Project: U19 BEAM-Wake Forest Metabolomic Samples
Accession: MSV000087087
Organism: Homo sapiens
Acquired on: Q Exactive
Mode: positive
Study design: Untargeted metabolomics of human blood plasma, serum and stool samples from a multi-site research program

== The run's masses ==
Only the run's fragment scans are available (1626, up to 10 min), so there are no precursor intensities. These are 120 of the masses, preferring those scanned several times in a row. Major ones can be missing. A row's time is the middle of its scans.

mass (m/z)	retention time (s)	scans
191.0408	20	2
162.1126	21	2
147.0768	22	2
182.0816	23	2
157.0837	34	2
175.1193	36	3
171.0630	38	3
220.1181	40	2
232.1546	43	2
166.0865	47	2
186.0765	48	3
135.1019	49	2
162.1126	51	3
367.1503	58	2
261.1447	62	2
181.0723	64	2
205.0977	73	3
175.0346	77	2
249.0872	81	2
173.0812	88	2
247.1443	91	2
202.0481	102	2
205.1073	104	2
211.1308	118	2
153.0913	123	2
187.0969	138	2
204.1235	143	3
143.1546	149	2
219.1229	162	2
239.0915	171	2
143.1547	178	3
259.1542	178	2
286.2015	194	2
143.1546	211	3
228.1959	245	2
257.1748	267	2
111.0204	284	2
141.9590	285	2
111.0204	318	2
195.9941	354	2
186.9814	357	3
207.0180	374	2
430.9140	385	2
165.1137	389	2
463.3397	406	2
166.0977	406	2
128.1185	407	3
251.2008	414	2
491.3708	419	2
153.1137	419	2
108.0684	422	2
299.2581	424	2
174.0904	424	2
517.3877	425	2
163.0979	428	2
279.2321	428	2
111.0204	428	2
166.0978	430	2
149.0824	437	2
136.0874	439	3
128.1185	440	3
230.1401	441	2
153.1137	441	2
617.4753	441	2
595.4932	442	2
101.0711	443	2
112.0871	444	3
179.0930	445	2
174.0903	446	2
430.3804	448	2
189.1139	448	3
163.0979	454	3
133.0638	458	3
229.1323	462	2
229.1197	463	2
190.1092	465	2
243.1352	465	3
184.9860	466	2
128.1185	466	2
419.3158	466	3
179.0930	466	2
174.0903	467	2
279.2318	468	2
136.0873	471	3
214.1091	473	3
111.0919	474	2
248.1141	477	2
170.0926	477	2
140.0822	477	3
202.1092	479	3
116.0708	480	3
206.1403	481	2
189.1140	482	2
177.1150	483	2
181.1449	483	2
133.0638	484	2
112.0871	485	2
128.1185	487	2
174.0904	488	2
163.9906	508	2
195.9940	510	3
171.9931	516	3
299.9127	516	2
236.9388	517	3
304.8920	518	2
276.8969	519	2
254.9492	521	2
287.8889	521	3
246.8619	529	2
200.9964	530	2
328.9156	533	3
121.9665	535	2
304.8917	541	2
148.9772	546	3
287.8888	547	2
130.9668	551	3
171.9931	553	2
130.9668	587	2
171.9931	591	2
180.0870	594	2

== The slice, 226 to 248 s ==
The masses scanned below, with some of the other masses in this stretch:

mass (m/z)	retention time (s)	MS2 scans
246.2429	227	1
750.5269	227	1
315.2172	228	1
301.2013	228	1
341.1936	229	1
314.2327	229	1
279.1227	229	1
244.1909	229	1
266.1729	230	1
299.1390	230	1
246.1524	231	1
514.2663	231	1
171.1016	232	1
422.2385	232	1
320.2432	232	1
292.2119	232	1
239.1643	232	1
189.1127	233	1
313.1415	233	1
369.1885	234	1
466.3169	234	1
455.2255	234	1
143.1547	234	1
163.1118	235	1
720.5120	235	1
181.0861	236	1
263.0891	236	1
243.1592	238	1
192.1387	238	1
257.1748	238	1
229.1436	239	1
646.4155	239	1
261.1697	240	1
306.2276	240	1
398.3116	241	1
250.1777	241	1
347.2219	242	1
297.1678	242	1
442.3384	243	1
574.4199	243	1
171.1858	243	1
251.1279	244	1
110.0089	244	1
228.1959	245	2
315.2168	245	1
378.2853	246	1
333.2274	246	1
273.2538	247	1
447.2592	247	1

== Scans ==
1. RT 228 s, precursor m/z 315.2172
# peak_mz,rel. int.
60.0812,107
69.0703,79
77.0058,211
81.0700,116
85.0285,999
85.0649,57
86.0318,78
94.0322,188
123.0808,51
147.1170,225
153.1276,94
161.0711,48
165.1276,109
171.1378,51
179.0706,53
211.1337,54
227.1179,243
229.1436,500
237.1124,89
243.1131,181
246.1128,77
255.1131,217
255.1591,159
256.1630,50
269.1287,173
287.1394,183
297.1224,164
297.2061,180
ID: Best ion formula, uncertain: C17H31O5+. The call may need more than this one scan. Estimated probability 0.67.
Peak formulas, by exact mass:
- 297.2061 C17H29O4+
- 255.1591 C14H23O4+
- 229.1436 C12H21O4+
- 211.1337 C12H19O3+
- 171.1378 C10H19O2+
- 165.1276 C11H17O+
- 153.1276 C10H17O+
- 147.1170 C11H15+
- 123.0808 C8H11O+
- 85.0649 C5H9O+
- 85.0285 C4H5O2+
- 81.0700 C6H9+
- 69.0703 C5H9+

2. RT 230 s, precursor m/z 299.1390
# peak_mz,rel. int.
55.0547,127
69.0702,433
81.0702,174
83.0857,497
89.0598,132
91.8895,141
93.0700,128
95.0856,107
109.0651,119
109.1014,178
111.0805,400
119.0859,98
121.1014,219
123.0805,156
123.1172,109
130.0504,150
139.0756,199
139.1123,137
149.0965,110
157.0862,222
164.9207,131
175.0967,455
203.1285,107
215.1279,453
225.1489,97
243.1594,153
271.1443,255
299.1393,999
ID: Likely formula C17H18N2O3 ([M+H]+, ion C17H19N2O3+). A better scan would help confirm this. Estimated probability 0.76.
Peak formulas, by exact mass:
- 299.1393 C17H19N2O3+ precursor
- 271.1443 C16H19N2O2+
- 157.0862 C8H13O3+
- 149.0965 C10H13O+
- 139.1123 C9H15O+
- 139.0756 C8H11O2+
- 130.0504 C5H8NO3+
- 123.1172 C9H15+
- 123.0805 C8H11O+
- 121.1014 C9H13+
- 119.0859 C9H11+
- 111.0805 C7H11O+
- 109.1014 C8H13+
- 109.0651 C7H9O+
- 95.0856 C7H11+
- 93.0700 C7H9+
- 83.0857 C6H11+
- 81.0702 C6H9+
- 69.0702 C5H9+
- 55.0547 C4H7+

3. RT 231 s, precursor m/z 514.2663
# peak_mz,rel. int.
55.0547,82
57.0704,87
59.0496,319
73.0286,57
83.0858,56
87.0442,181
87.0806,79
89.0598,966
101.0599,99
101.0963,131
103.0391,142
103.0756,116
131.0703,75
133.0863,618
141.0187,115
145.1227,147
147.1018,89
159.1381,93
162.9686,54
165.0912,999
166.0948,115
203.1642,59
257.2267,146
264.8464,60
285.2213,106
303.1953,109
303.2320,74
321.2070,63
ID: Likely formula C25H36O10 ([M+NH4]+, ion C25H40NO10+). A better scan would help confirm this. Estimated probability 0.86.
Peak formulas, by exact mass:
- 321.2070 C19H29O4+
- 303.2320 C20H31O2+
- 303.1953 C19H27O3+
- 285.2213 C20H29O+
- 257.2267 C19H29+
- 203.1642 C11H23O3+
- 165.0912 C10H13O2+
- 159.1381 C9H19O2+
- 147.1018 C7H15O3+
- 145.1227 C8H17O2+
- 141.0187 C6H5O4+
- 133.0863 C6H13O3+
- 131.0703 C6H11O3+
- 103.0756 C5H11O2+
- 103.0391 C4H7O3+
- 101.0963 C6H13O+
- 101.0599 C5H9O2+
- 89.0598 C4H9O2+
- 87.0806 C5H11O+
- 87.0442 C4H7O2+
- 83.0858 C6H11+
- 73.0286 C3H5O2+
- 59.0496 C3H7O+
- 57.0704 C4H9+
- 55.0547 C4H7+
Ranked candidates for C25H36O10 [M+NH4]+:
- alpha-CMBHC glucuronide, Cc1c(C)c2c(c(C)c1OC1OC(C(=O)O)C(O)C(O)C1O)CCC(C)(CCCC(C)C(=O)O)O2 0.13
- none of these 0.87

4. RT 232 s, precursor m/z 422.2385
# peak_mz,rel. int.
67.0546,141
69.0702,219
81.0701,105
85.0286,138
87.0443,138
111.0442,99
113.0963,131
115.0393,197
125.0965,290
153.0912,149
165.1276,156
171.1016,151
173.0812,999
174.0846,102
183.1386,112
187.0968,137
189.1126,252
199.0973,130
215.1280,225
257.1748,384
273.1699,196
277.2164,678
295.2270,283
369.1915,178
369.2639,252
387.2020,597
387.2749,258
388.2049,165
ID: Best ion formula, uncertain: C19H36NO9+. Estimated probability 0.53.
Peak formulas, by exact mass:
- 387.2020 C19H31O8+
- 369.1915 C19H29O7+
- 295.2270 C18H31O3+
- 277.2164 C18H29O2+
- 273.1699 C14H25O5+
- 257.1748 C14H25O4+
- 215.1280 C11H19O4+
- 199.0973 C10H15O4+
- 189.1126 C9H17O4+
- 187.0968 C9H15O4+
- 183.1386 C11H19O2+
- 173.0812 C8H13O4+
- 171.1016 C9H15O3+
- 165.1276 C11H17O+
- 153.0912 C9H13O2+
- 125.0965 C8H13O+
- 115.0393 C5H7O3+
- 113.0963 C7H13O+
- 111.0442 C6H7O2+
- 87.0443 C4H7O2+
- 85.0286 C4H5O2+
- 81.0701 C6H9+
- 69.0702 C5H9+
- 67.0546 C5H7+

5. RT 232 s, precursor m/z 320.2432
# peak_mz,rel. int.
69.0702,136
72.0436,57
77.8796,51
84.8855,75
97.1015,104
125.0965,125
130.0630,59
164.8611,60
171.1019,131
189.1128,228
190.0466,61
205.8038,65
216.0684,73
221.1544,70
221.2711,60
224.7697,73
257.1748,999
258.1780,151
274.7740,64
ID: Likely formula C16H30O5 ([M+NH4]+, ion C16H34NO5+). Estimated probability 0.89.
Peak formulas, by exact mass:
- 257.1748 C14H25O4+
- 221.1544 C14H21O2+
- 189.1128 C9H17O4+
- 171.1019 C9H15O3+
- 125.0965 C8H13O+
- 97.1015 C7H13+
- 69.0702 C5H9+

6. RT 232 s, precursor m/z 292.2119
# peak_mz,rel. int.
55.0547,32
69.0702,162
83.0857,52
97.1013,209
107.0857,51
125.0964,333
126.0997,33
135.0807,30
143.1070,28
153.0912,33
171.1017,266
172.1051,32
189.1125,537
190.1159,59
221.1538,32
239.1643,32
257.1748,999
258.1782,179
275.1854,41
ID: Tentatively neopentyl glycol azelate, CC(C)(CO)COC(=O)CCCCCCCC(=O)O (C14H26O5, [M+NH4]+). Estimated probability 0.54.
Peak formulas, by exact mass:
- 275.1854 C14H27O5+
- 257.1748 C14H25O4+
- 189.1125 C9H17O4+
- 125.0964 C8H13O+
- 107.0857 C8H11+
- 97.1013 C7H13+
- 83.0857 C6H11+
- 69.0702 C5H9+
Ranked candidates for C14H26O5 [M+NH4]+:
- neopentyl glycol azelate, CC(C)(CO)COC(=O)CCCCCCCC(=O)O 0.54
- 9-(5-hydroxypentoxy)-9-oxononanoic acid, O=C(O)CCCCCCCC(=O)OCCCCCO 0.04
- none of these 0.42

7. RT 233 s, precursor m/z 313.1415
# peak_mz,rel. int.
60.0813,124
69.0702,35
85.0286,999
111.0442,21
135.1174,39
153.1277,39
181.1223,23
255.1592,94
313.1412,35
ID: Elutes with scan 6, and the two masses fit one molecule, C14H26O5, as [M+NH4]+ there and [M+K]+ here. That would make the ion C14H26KO5+.
Peak formulas, by exact mass:
- 313.1412 C14H26KO5+ precursor
- 255.1592 C14H23O4+
- 85.0286 C4H5O2+

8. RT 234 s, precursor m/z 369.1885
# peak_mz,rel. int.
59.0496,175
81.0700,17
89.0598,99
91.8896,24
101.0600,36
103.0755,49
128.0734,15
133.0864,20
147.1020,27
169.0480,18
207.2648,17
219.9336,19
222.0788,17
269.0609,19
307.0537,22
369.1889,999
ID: Best ion formula, uncertain: C17H30NaO7+. Another ion of the same compound would help confirm this. Estimated probability 0.65.
Peak formulas, by exact mass:
- 369.1889 C17H30NaO7+ precursor
- 169.0480 C6H10NaO4+
- 147.1020 C7H15O3+
- 133.0864 C6H13O3+
- 103.0755 C5H11O2+
- 101.0600 C5H9O2+
- 89.0598 C4H9O2+
- 81.0700 C6H9+
- 59.0496 C3H7O+

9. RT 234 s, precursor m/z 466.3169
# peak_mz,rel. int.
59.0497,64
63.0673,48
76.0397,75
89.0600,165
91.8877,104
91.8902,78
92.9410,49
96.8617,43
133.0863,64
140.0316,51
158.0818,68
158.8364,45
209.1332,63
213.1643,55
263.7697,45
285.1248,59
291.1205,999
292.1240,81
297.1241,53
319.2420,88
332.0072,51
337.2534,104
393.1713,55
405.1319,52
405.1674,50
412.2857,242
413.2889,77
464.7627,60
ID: Best ion formula, uncertain: C26H44NO6+. Much of the strong signal is not assigned to this ion.

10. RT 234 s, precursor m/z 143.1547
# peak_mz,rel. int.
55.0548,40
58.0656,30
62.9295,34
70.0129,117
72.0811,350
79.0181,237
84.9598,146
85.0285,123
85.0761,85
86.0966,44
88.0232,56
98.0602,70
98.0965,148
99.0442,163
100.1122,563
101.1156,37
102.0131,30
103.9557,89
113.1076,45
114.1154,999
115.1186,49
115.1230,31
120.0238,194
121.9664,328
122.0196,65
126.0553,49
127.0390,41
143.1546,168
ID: Likely formula C8H18N2 ([M+H]+, ion C8H19N2+). Estimated probability 0.83.
Peak formulas, by exact mass:
- 143.1546 C8H19N2+ precursor
- 113.1076 C6H13N2+
- 100.1122 C6H14N+
- 98.0965 C6H12N+
- 86.0966 C5H12N+
- 85.0761 C4H9N2+
- 72.0811 C4H10N+
- 55.0548 C4H7+

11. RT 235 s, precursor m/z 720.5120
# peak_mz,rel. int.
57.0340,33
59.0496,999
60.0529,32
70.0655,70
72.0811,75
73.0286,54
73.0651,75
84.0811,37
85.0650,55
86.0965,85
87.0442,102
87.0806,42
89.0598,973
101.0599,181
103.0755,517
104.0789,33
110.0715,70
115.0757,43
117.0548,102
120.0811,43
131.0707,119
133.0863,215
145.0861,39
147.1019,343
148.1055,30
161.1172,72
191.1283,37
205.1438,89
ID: Fragments with one fitting formula: 161.1172 C8H17O3+, 147.1019 C7H15O3+, 133.0863 C6H13O3+, 131.0707 C6H11O3+, 117.0548 C5H9O3+, 110.0715 C5H8N3+, 103.0755 C5H11O2+, 101.0599 C5H9O2+, 89.0598 C4H9O2+, 87.0442 C4H7O2+, 86.0965 C5H12N+, 85.0650 C5H9O+, 73.0651 C4H9O+, 73.0286 C3H5O2+, 72.0811 C4H10N+, 70.0655 C4H8N+, 59.0496 C3H7O+.

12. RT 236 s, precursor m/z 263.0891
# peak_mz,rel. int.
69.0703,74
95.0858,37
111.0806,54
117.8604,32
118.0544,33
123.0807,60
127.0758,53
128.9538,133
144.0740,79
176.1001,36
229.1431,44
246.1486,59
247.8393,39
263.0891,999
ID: Best ion formula, uncertain: C12H16NaO5+. A better scan would help confirm this.

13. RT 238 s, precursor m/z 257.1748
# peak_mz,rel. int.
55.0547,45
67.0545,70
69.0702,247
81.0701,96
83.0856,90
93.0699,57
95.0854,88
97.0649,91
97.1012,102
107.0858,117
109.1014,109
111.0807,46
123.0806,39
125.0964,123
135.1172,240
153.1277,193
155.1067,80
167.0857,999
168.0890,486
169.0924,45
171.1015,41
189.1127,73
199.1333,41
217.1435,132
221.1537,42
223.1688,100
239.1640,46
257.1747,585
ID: Best ion formula, uncertain: C14H25O4+.

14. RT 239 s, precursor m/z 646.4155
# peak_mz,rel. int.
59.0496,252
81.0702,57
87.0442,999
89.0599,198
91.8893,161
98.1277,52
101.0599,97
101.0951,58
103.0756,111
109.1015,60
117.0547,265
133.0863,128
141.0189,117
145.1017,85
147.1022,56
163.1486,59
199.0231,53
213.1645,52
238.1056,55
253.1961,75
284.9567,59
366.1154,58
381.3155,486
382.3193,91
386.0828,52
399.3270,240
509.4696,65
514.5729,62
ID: Likely formula C33H56O11 ([M+NH4]+, ion C33H60NO11+). Estimated probability 0.90. Class: Steroids and steroid derivatives. A better scan would help confirm this.
Peak formulas, by exact mass:
- 253.1961 C19H25+
- 213.1645 C16H21+
- 199.0231 C8H7O6+
- 163.1486 C12H19+
- 147.1022 C7H15O3+
- 145.1017 C11H13+
- 141.0189 C6H5O4+
- 133.0863 C6H13O3+
- 117.0547 C5H9O3+
- 109.1015 C8H13+
- 103.0756 C5H11O2+
- 101.0599 C5H9O2+
- 89.0599 C4H9O2+
- 87.0442 C4H7O2+
- 81.0702 C6H9+
- 59.0496 C3H7O+

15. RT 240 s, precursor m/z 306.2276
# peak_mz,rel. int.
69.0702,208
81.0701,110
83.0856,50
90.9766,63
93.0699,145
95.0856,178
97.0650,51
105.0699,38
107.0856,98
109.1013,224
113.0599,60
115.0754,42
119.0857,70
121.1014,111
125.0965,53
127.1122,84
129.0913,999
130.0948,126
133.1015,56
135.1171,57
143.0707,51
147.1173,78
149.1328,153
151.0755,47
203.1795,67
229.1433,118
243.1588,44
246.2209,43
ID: Likely formula C15H28O5 ([M+NH4]+, ion C15H32NO5+). A better scan would help confirm this. Estimated probability 0.92.
Peak formulas, by exact mass:
- 243.1588 C13H23O4+
- 229.1433 C12H21O4+
- 151.0755 C9H11O2+
- 149.1328 C11H17+
- 147.1173 C11H15+
- 143.0707 C7H11O3+
- 135.1171 C10H15+
- 133.1015 C10H13+
- 129.0913 C7H13O2+
- 127.1122 C8H15O+
- 125.0965 C8H13O+
- 121.1014 C9H13+
- 119.0857 C9H11+
- 115.0754 C6H11O2+
- 113.0599 C6H9O2+
- 109.1013 C8H13+
- 107.0856 C8H11+
- 97.0650 C6H9O+
- 95.0856 C7H11+
- 93.0699 C7H9+
- 83.0856 C6H11+
- 81.0701 C6H9+
- 69.0702 C5H9+
Ranked candidates for C15H28O5 [M+NH4]+:
- neopentyl glycol sebacate, CC(C)(CO)COC(=O)CCCCCCCCC(=O)O 0.39
- none of these 0.61

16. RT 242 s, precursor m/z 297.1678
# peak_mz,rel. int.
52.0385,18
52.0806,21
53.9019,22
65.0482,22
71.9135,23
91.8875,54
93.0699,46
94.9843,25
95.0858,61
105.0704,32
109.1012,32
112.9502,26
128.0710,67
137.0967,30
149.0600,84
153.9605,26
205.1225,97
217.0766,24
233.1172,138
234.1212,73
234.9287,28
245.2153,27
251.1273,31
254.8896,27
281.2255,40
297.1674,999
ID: Losses from the precursor: C2H6O to 251.1273. Fragments with one fitting formula: 109.1012 C8H13+, 105.0704 C8H9+, 95.0858 C7H11+, 93.0699 C7H9+.

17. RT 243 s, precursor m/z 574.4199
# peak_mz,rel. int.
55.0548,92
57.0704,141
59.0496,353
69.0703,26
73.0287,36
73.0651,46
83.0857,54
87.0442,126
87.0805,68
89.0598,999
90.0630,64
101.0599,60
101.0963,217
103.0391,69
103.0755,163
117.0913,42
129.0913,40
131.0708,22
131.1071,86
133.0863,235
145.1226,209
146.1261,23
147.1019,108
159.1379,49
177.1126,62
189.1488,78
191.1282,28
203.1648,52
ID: Fragments with one fitting formula: 147.1019 C7H15O3+, 145.1226 C8H17O2+, 133.0863 C6H13O3+, 131.1071 C7H15O2+, 103.0755 C5H11O2+, 103.0391 C4H7O3+, 101.0963 C6H13O+, 101.0599 C5H9O2+, 89.0598 C4H9O2+, 87.0805 C5H11O+, 87.0442 C4H7O2+, 83.0857 C6H11+, 59.0496 C3H7O+, 57.0704 C4H9+, 55.0548 C4H7+.

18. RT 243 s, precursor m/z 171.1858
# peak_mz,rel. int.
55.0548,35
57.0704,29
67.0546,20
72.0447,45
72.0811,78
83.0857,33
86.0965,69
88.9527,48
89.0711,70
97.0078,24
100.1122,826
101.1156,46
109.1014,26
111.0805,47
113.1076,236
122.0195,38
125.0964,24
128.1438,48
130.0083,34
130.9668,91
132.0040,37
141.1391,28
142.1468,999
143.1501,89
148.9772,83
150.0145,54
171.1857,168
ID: Likely formula C10H22N2 ([M+H]+, ion C10H23N2+). Estimated probability 0.88.
Peak formulas, by exact mass:
- 171.1857 C10H23N2+ precursor
- 128.1438 C8H18N+
- 113.1076 C6H13N2+
- 100.1122 C6H14N+
- 86.0965 C5H12N+
- 72.0811 C4H10N+
Ranked candidates for C10H22N2 [M+H]+:
- N,N,N',N'-tetraethylethene-1,2-diamine, CCN(C=CN(CC)CC)CC 0.17
- none of these 0.83

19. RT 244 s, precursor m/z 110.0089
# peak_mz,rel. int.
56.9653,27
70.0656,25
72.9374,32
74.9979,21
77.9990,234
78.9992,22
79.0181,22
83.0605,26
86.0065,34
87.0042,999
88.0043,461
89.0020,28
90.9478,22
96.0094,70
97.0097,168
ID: Probably not a sample metabolite as such: magnesium adduct ion, MgC3H4NO2+. Estimated probability 0.94.

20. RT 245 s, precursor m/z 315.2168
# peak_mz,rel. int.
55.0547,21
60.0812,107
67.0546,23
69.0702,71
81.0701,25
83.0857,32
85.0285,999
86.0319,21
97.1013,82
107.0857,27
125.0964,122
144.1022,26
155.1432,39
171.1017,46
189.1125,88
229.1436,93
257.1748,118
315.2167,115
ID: Best ion formula, uncertain: C17H31O5+. Estimated probability 0.54.
Peak formulas, by exact mass:
- 315.2167 C17H31O5+ precursor
- 257.1748 C14H25O4+
- 229.1436 C12H21O4+
- 189.1125 C9H17O4+
- 171.1017 C9H15O3+
- 125.0964 C8H13O+
- 97.1013 C7H13+
- 85.0285 C4H5O2+
- 69.0702 C5H9+

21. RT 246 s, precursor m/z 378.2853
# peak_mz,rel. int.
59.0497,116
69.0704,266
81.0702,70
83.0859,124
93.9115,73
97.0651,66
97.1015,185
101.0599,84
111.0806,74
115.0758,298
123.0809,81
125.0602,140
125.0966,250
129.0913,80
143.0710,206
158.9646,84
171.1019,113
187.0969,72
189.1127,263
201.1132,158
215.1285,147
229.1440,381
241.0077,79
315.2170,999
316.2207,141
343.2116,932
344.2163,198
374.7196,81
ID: Likely formula C19H36O6 ([M+NH4]+, ion C19H40NO6+). Estimated probability 0.73.
Peak formulas, by exact mass:
- 315.2170 C17H31O5+
- 201.1132 C10H17O4+
- 189.1127 C9H17O4+
- 187.0969 C9H15O4+
- 171.1019 C9H15O3+
- 143.0710 C7H11O3+
- 129.0913 C7H13O2+
- 125.0966 C8H13O+
- 125.0602 C7H9O2+
- 123.0809 C8H11O+
- 115.0758 C6H11O2+
- 111.0806 C7H11O+
- 101.0599 C5H9O2+
- 97.1015 C7H13+
- 97.0651 C6H9O+
- 83.0859 C6H11+
- 81.0702 C6H9+
- 69.0704 C5H9+
- 59.0497 C3H7O+
Ranked candidates for C19H36O6 [M+NH4]+:
- bis(5-hydroxypentyl) nonanedioate, O=C(CCCCCCCC(=O)OCCCCCO)OCCCCCO 0.10
- none of these 0.90

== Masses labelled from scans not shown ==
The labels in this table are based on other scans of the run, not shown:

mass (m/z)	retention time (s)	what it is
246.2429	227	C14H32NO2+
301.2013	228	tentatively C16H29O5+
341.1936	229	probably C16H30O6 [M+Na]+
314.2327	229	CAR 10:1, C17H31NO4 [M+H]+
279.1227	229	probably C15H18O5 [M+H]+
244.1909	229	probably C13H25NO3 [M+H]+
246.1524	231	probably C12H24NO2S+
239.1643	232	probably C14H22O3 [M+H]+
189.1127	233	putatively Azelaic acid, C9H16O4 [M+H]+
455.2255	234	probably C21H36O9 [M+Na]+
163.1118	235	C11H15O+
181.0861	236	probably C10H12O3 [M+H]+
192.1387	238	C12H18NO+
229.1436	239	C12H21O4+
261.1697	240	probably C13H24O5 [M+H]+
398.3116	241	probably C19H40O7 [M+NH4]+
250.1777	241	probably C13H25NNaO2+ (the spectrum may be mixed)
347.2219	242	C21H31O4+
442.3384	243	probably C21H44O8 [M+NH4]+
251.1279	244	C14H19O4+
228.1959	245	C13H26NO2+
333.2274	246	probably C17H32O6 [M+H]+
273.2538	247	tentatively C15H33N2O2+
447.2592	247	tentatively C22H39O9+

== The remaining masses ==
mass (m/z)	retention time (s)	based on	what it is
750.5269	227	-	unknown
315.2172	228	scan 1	tentatively C17H31O5+
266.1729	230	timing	probably [M+Na]+ of the molecule that gives 244.1909 (C13H25NO3)
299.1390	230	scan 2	probably C17H18N2O3 [M+H]+
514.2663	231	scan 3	probably C25H36O10 [M+NH4]+
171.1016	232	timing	probably [M+H-H2O]+ of the molecule that gives 189.1127 (putatively Azelaic acid)
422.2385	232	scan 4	tentatively C19H36NO9+
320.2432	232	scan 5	probably C16H30O5 [M+NH4]+
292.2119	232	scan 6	tentatively neopentyl glycol azelate, C14H26O5 [M+NH4]+, usually a lab contaminant
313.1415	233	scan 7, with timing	probably [M+K]+ of the molecule that gives 292.2119 (tentatively neopentyl glycol azelate), usually a lab contaminant
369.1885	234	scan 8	tentatively C17H30NaO7+
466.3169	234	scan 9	tentatively C26H44NO6+ (the spectrum may be mixed)
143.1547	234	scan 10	probably C8H18N2 [M+H]+
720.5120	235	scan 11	unknown
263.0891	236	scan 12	tentatively C12H16NaO5+
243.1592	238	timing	probably [M+H-H2O]+ of the molecule that gives 261.1697 (C13H24O5)
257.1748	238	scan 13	tentatively C14H25O4+
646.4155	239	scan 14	probably C33H56O11 [M+NH4]+
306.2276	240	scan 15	probably C15H28O5 [M+NH4]+
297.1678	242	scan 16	unknown
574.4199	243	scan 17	unknown
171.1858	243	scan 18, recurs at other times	probably C10H22N2 [M+H]+ (perhaps background, or a peak's tail)
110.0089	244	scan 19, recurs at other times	probably a magnesium adduct ion (perhaps background, or a peak's tail)
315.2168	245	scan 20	tentatively C17H31O5+
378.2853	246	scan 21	probably C19H36O6 [M+NH4]+

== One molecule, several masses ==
- At 229 s, 2 masses probably come from one molecule, C13H25NO3: 244.1909 [M+H]+ and 266.1729 [M+Na]+.
- At 232 s, 2 masses probably come from one molecule, tentatively neopentyl glycol azelate (C14H26O5), usually a lab contaminant: 292.2119 [M+NH4]+ and 313.1415 [M+K]+.
- At 233 s, 2 masses probably come from one molecule, putatively Azelaic acid (C9H16O4): 189.1127 [M+H]+ and 171.1016 [M+H-H2O]+.
- At 240 s, 2 masses probably come from one molecule, C13H24O5: 261.1697 [M+H]+ and 243.1592 [M+H-H2O]+.